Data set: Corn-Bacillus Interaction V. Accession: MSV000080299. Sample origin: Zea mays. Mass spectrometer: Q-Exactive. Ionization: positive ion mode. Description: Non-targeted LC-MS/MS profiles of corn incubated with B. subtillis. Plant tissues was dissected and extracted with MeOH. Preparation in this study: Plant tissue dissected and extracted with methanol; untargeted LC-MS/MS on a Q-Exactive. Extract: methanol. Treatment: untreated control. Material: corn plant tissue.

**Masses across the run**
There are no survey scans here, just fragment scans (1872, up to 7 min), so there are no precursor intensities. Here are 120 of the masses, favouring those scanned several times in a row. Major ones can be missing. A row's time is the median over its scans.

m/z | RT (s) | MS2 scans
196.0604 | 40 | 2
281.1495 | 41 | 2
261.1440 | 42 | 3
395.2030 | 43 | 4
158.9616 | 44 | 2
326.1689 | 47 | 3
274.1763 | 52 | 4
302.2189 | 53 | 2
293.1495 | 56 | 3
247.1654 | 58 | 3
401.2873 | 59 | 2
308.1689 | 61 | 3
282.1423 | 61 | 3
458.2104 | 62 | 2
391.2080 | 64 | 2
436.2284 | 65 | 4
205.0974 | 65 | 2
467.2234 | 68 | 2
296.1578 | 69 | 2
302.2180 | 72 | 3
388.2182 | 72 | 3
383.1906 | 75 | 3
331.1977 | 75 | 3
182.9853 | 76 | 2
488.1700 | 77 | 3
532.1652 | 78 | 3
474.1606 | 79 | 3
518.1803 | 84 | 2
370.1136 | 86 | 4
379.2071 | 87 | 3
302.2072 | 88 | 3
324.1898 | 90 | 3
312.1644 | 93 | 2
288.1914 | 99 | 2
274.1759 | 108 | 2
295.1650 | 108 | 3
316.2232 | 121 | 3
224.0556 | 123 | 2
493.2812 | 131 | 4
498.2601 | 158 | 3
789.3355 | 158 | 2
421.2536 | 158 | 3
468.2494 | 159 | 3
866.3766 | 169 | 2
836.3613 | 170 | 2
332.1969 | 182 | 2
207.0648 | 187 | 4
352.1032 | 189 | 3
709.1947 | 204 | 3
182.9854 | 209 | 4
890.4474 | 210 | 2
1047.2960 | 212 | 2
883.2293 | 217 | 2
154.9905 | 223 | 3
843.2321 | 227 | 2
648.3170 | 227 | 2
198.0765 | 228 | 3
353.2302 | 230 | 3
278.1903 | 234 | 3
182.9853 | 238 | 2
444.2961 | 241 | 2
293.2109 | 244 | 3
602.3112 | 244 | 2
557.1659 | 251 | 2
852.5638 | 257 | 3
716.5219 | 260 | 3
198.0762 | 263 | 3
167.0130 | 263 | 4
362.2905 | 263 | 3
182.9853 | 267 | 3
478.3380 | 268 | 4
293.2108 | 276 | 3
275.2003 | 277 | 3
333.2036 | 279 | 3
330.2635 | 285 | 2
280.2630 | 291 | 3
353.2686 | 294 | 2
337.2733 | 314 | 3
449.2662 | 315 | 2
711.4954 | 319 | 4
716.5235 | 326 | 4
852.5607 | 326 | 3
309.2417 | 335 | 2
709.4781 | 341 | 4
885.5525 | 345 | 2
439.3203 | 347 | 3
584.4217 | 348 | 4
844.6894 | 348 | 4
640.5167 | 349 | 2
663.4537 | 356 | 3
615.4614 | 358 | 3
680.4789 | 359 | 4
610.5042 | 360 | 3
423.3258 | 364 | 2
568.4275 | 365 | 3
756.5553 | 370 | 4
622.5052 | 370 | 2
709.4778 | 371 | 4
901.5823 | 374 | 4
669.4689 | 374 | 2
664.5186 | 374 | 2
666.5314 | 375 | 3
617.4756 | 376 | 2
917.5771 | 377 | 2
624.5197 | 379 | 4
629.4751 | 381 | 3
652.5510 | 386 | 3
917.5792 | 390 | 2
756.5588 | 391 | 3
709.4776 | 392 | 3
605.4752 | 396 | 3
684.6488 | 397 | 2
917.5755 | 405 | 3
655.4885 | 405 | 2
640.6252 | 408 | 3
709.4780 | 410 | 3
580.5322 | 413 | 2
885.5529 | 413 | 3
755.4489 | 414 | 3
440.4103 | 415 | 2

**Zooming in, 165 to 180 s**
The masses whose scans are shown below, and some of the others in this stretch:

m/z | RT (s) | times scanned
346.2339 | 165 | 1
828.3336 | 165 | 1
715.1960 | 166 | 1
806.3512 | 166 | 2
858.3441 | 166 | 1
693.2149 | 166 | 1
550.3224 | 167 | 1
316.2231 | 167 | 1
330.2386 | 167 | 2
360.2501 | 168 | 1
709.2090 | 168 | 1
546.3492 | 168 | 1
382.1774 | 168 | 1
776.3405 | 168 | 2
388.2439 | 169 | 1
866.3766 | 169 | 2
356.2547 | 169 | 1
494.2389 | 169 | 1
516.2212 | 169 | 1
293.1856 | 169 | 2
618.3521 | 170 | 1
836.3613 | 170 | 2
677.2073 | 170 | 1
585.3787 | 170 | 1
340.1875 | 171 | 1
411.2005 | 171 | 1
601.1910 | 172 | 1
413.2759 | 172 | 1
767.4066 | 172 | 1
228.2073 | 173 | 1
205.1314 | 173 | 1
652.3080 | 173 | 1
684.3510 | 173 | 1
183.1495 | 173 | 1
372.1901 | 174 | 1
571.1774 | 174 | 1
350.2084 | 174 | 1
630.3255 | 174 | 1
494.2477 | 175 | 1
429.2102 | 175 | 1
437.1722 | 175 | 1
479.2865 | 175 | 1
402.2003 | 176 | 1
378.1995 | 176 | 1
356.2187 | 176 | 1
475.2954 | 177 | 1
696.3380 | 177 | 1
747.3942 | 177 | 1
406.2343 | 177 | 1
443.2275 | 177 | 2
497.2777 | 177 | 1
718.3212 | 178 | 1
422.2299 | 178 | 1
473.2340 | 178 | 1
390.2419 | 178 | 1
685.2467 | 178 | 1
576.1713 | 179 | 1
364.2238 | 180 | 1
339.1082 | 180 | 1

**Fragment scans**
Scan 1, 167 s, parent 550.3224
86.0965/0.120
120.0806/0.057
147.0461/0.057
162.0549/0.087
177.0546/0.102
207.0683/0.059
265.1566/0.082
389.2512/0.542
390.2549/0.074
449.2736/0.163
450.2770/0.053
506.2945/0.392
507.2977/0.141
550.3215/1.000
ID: Best ion formula, uncertain: C27H44N5O7+. This spectrum alone may not be enough to confirm it. Confidence 0.54.
Peak formulas, by exact mass:
  550.3215 C27H44N5O7+ precursor
  506.2945 C25H40N5O6+
  449.2736 C23H37N4O5+
  265.1566 C17H19N3+•
  207.0683 C14H9NO+•
  177.0546 C10H9O3+
  162.0549 C9H8NO2+
  120.0806 C8H10N+
  86.0965 C5H12N+

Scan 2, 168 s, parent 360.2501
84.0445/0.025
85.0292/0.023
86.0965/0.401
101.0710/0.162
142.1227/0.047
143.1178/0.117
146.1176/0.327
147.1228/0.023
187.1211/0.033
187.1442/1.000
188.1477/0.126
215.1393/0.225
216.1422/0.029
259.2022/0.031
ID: Likely formula C17H33N3O5 ([M+H]+, ion C17H34N3O5+). Confidence 0.98.
Peak formulas, by exact mass:
  215.1393 C10H19N2O3+
  187.1442 C9H19N2O2+
  146.1176 C7H16NO2+
  143.1178 C7H15N2O+
  142.1227 C8H16NO+
  101.0710 C4H9N2O+
  86.0965 C5H12N+

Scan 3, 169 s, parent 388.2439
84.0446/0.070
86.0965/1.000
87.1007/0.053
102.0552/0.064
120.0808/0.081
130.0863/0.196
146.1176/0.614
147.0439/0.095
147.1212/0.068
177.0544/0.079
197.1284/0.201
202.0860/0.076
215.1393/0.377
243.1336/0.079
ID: Likely formula C18H33N3O6 ([M+H]+, ion C18H34N3O6+). Confidence 0.96. Likely class: Polypeptides.
Peak formulas, by exact mass:
  243.1336 C11H19N2O4+
  215.1393 C10H19N2O3+
  202.0860 C12H12NO2+
  197.1284 C10H17N2O2+
  177.0544 C10H9O3+
  147.0439 C9H7O2+
  146.1176 C7H16NO2+
  130.0863 C6H12NO2+
  120.0808 C8H10N+
  102.0552 C4H8NO2+
  86.0965 C5H12N+
  84.0446 C4H6NO+

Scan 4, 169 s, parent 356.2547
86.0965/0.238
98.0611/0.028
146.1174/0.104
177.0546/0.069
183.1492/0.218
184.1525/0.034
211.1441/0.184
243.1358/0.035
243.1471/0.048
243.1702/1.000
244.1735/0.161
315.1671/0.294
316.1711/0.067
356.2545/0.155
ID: Likely formula C18H33N3O4 ([M+H]+, ion C18H34N3O4+). Confidence 0.96.
Peak formulas, by exact mass:
  356.2545 C18H34N3O4+ precursor
  243.1702 C12H23N2O3+
  211.1441 C11H19N2O2+
  183.1492 C10H19N2O+
  177.0546 C10H9O3+
  146.1174 C7H16NO2+
  86.0965 C5H12N+

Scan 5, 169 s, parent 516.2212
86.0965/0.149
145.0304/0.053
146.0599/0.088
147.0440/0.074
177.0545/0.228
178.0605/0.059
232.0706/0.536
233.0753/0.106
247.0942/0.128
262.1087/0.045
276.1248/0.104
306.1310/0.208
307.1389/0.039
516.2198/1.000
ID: Likely COc1cc(C(NCCO)C(CO)Oc2c(OC)cc(C=CCO)cc2OC)cc(OC)c1OC (C25H35NO9, [M+Na]+). Confidence 0.72.
Peak formulas, by exact mass:
  516.2198 C25H35NNaO9+ precursor
  307.1389 C13H23O8+
  306.1310 C14H21NNaO5+
  276.1248 C15H18NO4+
  262.1087 C14H16NO4+
  247.0942 C12H16NaO4+
  232.0706 C11H13NaO4+•
  177.0545 C10H9O3+
  147.0440 C9H7O2+
  146.0599 C9H8NO+
  86.0965 C5H12N+
Possible structures for C25H35NO9 [M+Na]+ (probability):
  COc1cc(C(NCCO)C(CO)Oc2c(OC)cc(C=CCO)cc2OC)cc(OC)c1OC: 0.72
  other: 0.28

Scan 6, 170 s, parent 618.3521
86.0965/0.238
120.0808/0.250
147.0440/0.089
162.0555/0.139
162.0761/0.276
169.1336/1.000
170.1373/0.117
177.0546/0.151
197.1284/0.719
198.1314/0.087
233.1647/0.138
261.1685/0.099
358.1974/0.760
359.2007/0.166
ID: Low-mass fragments fit 120.0808 C8H10N+, 86.0965 C5H12N+.

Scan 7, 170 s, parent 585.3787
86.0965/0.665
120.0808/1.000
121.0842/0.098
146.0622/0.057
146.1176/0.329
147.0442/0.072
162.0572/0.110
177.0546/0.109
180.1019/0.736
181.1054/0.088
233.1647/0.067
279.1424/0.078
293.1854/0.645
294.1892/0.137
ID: Low-mass fragments fit 120.0808 C8H10N+, 86.0965 C5H12N+.

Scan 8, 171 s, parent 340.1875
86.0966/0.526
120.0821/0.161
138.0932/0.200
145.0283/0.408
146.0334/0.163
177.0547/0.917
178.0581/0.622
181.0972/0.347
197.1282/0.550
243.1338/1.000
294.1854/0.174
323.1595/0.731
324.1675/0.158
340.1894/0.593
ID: Candidate ion formulas, none certain: C16H26N3O5+, score 0.63. The first would be C16H25N3O5 as [M+H]+. Under C16H26N3O5+: fragments: 323.1595 C16H23N2O5+, 243.1338 C11H19N2O4+, 197.1282 C10H17N2O2+, 181.0972 C9H13N2O2+, 177.0547 C10H9O3+, 145.0283 C9H5O2+, 86.0966 C5H12N+.

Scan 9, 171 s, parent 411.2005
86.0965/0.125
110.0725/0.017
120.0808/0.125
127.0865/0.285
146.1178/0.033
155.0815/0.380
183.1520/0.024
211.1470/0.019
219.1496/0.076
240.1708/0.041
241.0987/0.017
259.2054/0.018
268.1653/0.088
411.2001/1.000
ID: Low-mass fragments fit 146.1178 C7H16NO2+, 120.0808 C8H10N+, 86.0965 C5H12N+.

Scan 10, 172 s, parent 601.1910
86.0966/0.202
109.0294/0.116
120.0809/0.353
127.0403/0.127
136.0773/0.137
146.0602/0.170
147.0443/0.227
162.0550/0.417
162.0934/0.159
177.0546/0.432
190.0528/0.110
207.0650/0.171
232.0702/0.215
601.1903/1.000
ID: Low-mass fragments fit 120.0809 C8H10N+, 109.0294 C6H5O2+, 86.0966 C5H12N+.

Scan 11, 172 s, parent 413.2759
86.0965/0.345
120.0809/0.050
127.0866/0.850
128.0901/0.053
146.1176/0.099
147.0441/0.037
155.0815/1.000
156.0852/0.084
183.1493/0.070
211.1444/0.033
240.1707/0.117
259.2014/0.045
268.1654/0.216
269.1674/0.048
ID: Best ion formula, uncertain: C20H37N4O5+. Confidence 0.58.
Peak formulas, by exact mass:
  268.1654 C13H22N3O3+
  259.2014 C13H27N2O3+
  240.1707 C12H22N3O2+
  183.1493 C10H19N2O+
  155.0815 C7H11N2O2+
  146.1176 C7H16NO2+
  127.0866 C6H11N2O+
  120.0809 C8H10N+
  86.0965 C5H12N+

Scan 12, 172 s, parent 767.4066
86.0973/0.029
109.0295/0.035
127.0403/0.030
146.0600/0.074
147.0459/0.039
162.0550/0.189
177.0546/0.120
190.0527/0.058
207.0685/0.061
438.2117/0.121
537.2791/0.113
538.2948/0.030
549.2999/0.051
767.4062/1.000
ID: Low-mass fragments fit 86.0973 C5H12N+.

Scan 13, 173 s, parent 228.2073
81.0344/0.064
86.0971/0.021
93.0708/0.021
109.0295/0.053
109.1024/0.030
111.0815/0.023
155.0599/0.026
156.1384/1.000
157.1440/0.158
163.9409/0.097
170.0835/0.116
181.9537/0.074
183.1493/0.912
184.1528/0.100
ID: Best ion formula, uncertain: C12H26N3O+. A better scan would help confirm this. Confidence 0.84.
Peak formulas, by exact mass:
  183.1493 C10H19N2O+
  156.1384 C9H18NO+
  81.0344 C5H5O+

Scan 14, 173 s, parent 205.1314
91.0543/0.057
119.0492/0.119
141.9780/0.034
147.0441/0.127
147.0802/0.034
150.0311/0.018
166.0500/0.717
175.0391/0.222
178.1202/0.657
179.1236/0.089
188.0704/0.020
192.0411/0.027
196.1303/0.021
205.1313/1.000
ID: Best ion formula, uncertain: C10H18N2NaO+.

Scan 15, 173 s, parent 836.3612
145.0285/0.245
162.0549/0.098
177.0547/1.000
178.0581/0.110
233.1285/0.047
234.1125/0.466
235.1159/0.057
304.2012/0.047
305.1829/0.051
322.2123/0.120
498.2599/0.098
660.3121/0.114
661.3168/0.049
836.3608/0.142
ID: Likely formula C43H53N3O14 ([M+H]+, ion C43H54N3O14+). Confidence 0.81.
Peak formulas, by exact mass:
  836.3608 C43H54N3O14+ precursor
  660.3121 C33H46N3O11+
  498.2599 C27H36N3O6+
  322.2123 C17H28N3O3+
  304.2012 C17H26N3O2+
  234.1125 C13H16NO3+
  233.1285 C13H17N2O2+
  177.0547 C10H9O3+
  162.0549 C9H8NO2+
  145.0285 C9H5O2+

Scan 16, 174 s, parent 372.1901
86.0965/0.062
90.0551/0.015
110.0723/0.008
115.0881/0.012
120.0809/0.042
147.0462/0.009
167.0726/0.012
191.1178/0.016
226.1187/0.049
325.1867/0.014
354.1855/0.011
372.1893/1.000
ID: Low-mass fragments fit 120.0809 C8H10N+, 90.0551 C3H8NO2+, 86.0965 C5H12N+.

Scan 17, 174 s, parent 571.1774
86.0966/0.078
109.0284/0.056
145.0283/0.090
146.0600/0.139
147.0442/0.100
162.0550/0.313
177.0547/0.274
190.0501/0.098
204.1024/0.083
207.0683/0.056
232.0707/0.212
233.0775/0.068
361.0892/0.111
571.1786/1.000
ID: Low-mass fragments fit 86.0966 C5H12N+.

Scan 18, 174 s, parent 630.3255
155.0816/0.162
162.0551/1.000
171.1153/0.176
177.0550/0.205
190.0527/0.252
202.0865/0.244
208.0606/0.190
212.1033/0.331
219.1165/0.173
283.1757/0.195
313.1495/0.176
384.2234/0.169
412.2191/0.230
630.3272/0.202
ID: No annotation.

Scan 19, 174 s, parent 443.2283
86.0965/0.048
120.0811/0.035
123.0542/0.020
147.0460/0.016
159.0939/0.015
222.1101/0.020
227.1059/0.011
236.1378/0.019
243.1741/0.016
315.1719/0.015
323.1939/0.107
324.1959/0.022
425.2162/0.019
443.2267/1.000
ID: Best ion formula, uncertain: C21H32N4NaO5+. This ion alone may not settle the call. Confidence 0.71.
Peak formulas, by exact mass:
  443.2267 C21H32N4NaO5+ precursor
  425.2162 C21H30N4NaO4+
  323.1939 C15H28N2NaO4+
  315.1719 C18H23N2O3+
  243.1741 C17H23O+
  236.1378 C10H19N3NaO2+
  227.1059 C15H15O2+
  222.1101 C10H17NNaO3+
  120.0811 C8H10N+
  86.0965 C5H12N+

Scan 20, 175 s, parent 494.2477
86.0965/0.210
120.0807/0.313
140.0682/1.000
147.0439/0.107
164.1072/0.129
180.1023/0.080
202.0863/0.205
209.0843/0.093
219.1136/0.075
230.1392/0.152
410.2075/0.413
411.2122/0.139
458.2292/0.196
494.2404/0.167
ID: Low-mass fragments fit 164.1072 C10H14NO+, 120.0807 C8H10N+, 86.0965 C5H12N+.

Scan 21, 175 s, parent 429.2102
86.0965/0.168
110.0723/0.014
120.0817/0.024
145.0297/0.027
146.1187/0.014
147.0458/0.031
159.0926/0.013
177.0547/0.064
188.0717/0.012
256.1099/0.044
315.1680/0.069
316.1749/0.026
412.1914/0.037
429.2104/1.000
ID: Low-mass fragments fit 120.0817 C8H10N+, 86.0965 C5H12N+.

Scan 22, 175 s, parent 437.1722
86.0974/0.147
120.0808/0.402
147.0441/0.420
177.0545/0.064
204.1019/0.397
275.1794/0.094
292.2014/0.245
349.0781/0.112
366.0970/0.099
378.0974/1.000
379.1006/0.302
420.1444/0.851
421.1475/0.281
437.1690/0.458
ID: Mass differences fit NH3 to 420.1444, C3H9N to 378.0974. Low-mass fragments fit 120.0808 C8H10N+, 86.0974 C5H12N+. Candidate ion formulas, none certain: C24H25N2O6+, score 0.32; C22H27ClN4NaO2+, score 0.09.

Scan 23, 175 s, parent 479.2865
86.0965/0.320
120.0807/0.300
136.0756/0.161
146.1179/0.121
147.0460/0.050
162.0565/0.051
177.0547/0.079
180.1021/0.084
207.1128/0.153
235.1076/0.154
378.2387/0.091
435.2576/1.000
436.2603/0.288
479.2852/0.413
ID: Low-mass fragments fit 146.1179 C7H16NO2+, 120.0807 C8H10N+, 86.0965 C5H12N+.

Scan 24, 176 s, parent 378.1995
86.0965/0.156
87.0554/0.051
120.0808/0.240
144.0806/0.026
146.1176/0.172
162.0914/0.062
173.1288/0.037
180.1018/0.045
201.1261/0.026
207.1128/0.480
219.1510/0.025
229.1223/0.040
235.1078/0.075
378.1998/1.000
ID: Low-mass fragments fit 144.0806 C10H10N+, 120.0808 C8H10N+, 87.0554 C3H7N2O+, 86.0965 C5H12N+.

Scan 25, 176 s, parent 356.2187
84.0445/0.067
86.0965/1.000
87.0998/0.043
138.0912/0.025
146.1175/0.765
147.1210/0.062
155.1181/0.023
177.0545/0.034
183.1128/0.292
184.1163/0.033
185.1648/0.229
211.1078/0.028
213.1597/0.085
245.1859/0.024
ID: Best ion formula, uncertain: C17H30N3O5+. Confidence 0.61.
Peak formulas, by exact mass:
  213.1597 C11H21N2O2+
  185.1648 C10H21N2O+
  183.1128 C9H15N2O2+
  146.1175 C7H16NO2+
  86.0965 C5H12N+
  84.0445 C4H6NO+
Possible structures for C17H29N3O5 [M+H]+ (probability):
  CCC(C)C(NC(=O)C(NC(=O)C1CCC(=O)N1)C(C)C)C(=O)OC (in silico): 0.06
  COC(=O)C(CC(C)C)NC(=O)C(NC(=O)C1CCC(=O)N1)C(C)C (in silico): 0.04
  other: 0.90

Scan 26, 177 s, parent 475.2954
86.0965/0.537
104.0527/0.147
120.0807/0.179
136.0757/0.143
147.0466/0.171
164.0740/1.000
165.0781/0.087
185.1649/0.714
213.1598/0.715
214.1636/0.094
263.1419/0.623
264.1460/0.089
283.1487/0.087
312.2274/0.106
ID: Low-mass fragments fit 120.0807 C8H10N+, 86.0965 C5H12N+.

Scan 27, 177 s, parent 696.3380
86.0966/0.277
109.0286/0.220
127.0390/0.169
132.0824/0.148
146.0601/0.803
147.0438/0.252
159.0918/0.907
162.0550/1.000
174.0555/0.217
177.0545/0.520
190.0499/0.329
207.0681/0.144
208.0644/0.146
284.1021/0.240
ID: Low-mass fragments fit 159.0918 C10H11N2+, 109.0286 C6H5O2+, 86.0966 C5H12N+.

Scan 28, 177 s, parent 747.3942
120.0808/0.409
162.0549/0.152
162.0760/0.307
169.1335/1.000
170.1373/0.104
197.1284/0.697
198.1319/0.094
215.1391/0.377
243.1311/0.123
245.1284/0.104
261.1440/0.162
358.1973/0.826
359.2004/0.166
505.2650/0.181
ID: Low-mass fragments fit 120.0808 C8H10N+.

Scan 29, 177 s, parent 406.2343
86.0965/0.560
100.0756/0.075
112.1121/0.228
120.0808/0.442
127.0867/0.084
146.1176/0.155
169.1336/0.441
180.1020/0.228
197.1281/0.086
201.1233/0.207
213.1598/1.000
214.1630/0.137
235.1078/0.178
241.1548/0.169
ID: Best ion formula, uncertain: C21H32N3O5+. Confidence 0.71.
Peak formulas, by exact mass:
  241.1548 C12H21N2O3+
  235.1078 C12H15N2O3+
  213.1598 C11H21N2O2+
  201.1233 C9H17N2O3+
  197.1281 C10H17N2O2+
  180.1020 C10H14NO2+
  169.1336 C9H17N2O+
  146.1176 C7H16NO2+
  127.0867 C6H11N2O+
  120.0808 C8H10N+
  112.1121 C7H14N+
  100.0756 C5H10NO+
  86.0965 C5H12N+

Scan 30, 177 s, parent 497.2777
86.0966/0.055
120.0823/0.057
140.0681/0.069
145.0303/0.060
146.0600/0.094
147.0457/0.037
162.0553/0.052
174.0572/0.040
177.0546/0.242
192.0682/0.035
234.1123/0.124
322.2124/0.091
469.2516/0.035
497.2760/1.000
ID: Best ion formula, uncertain: C22H42NO11+. What was isolated is the M+1 isotope of that ion. Confidence 0.57.

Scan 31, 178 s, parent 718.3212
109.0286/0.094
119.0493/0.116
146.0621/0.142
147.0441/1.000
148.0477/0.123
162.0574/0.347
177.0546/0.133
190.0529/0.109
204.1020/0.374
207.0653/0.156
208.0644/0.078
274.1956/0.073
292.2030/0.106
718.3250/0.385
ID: Low-mass fragments fit 109.0286 C6H5O2+.

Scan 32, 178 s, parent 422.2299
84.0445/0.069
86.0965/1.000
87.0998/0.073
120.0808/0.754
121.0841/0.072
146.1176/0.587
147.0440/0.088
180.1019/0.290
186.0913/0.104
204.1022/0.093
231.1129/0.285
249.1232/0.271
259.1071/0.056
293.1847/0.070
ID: Low-mass fragments fit 120.0808 C8H10N+, 86.0965 C5H12N+, 84.0445 C4H6NO+.

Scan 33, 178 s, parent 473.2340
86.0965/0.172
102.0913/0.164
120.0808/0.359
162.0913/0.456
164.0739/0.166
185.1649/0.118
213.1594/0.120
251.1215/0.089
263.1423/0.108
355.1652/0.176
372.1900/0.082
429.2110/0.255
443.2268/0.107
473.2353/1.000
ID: Low-mass fragments fit 120.0808 C8H10N+, 86.0965 C5H12N+.

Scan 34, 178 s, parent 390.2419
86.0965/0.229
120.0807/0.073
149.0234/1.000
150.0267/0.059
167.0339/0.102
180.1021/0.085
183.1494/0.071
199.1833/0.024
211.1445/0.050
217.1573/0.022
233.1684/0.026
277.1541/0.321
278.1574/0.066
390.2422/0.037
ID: Low-mass fragments fit 120.0807 C8H10N+, 86.0965 C5H12N+. Candidate ion formulas, none certain: C18H36N3O4S+, score 0.10.

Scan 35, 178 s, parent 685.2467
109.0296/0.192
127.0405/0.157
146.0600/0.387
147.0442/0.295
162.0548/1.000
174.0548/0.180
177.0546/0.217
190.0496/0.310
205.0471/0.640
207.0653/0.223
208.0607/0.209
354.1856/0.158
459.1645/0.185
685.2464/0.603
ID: Unassigned.

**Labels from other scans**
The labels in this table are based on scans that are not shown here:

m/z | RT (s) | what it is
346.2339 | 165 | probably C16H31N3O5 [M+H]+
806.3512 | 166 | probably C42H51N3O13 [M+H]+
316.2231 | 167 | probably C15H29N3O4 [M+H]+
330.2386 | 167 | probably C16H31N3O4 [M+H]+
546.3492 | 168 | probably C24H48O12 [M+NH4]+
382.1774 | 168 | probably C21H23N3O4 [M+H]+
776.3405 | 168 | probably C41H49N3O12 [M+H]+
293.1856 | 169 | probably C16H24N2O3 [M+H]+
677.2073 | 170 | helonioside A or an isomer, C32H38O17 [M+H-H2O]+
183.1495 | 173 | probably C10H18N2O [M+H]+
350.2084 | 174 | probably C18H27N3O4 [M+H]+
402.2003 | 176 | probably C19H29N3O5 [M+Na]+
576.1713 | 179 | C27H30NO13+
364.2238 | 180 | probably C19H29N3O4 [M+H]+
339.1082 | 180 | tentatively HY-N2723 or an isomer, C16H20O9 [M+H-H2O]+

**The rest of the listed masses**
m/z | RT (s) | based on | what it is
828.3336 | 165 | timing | probably [M+Na]+ of the molecule that gives 806.3512 (C42H51N3O13)
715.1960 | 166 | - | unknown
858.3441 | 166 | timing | probably [M+Na]+ of the molecule that gives 836.3613 (C43H53N3O14)
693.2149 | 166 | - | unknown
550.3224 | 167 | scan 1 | tentatively C27H44N5O7+
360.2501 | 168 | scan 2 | probably C17H33N3O5 [M+H]+
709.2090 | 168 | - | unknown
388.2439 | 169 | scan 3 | probably C18H33N3O6 [M+H]+
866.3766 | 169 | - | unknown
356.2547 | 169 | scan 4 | probably C18H33N3O4 [M+H]+
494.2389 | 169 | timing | probably [M+H]+ of the molecule that gives 516.2212 (C25H35NO9)
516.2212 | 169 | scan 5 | likely COc1cc(C(NCCO)C(CO)Oc2c(OC)cc(C=CCO)cc2OC)cc(OC)c1OC, C25H35NO9 [M+Na]+
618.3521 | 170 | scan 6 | unknown
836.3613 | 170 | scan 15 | probably C43H53N3O14 [M+H]+
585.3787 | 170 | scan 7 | unknown
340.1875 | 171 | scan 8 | unknown
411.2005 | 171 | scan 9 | unknown
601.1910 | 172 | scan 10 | unknown
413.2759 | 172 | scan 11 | tentatively C20H37N4O5+
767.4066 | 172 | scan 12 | unknown
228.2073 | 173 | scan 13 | tentatively C12H26N3O+
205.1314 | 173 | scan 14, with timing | probably [M+Na]+ of the molecule that gives 183.1495 (C10H18N2O)
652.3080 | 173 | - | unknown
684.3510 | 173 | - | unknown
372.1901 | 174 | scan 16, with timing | probably [M+Na]+ of the molecule that gives 350.2084 (C18H27N3O4)
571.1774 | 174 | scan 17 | unknown
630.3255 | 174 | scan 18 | unknown
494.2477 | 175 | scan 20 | unknown
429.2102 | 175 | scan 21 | unknown
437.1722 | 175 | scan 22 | unknown
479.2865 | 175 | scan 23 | unknown
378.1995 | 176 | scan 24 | unknown
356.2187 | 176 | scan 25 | tentatively C17H30N3O5+
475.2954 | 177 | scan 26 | unknown
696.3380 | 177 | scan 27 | unknown
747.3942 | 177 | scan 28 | unknown
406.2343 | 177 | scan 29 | tentatively C21H32N3O5+
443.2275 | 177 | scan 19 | tentatively C21H32N4NaO5+
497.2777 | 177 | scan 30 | perhaps an isotope peak of C22H42NO11+
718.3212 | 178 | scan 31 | unknown
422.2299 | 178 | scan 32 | unknown
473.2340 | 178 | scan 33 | unknown
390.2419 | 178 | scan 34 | unknown
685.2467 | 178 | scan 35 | unknown

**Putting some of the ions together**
- At 166 s, 2 masses probably come from one molecule, C42H51N3O13: 806.3512 [M+H]+ and 828.3336 [M+Na]+.
- At 169 s, 2 masses probably come from one molecule, likely COc1cc(C(NCCO)C(CO)Oc2c(OC)cc(C=CCO)cc2OC)cc(OC)c1OC (C25H35NO9): 516.2212 [M+Na]+ and 494.2389 [M+H]+.
- At 170 s, 2 masses probably come from one molecule, C43H53N3O14: 836.3613 [M+H]+ and 858.3441 [M+Na]+.
- At 173 s, 2 masses probably come from one molecule, C10H18N2O: 183.1495 [M+H]+ and 205.1314 [M+Na]+.
- At 174 s, 2 masses probably come from one molecule, C18H27N3O4: 350.2084 [M+H]+ and 372.1901 [M+Na]+.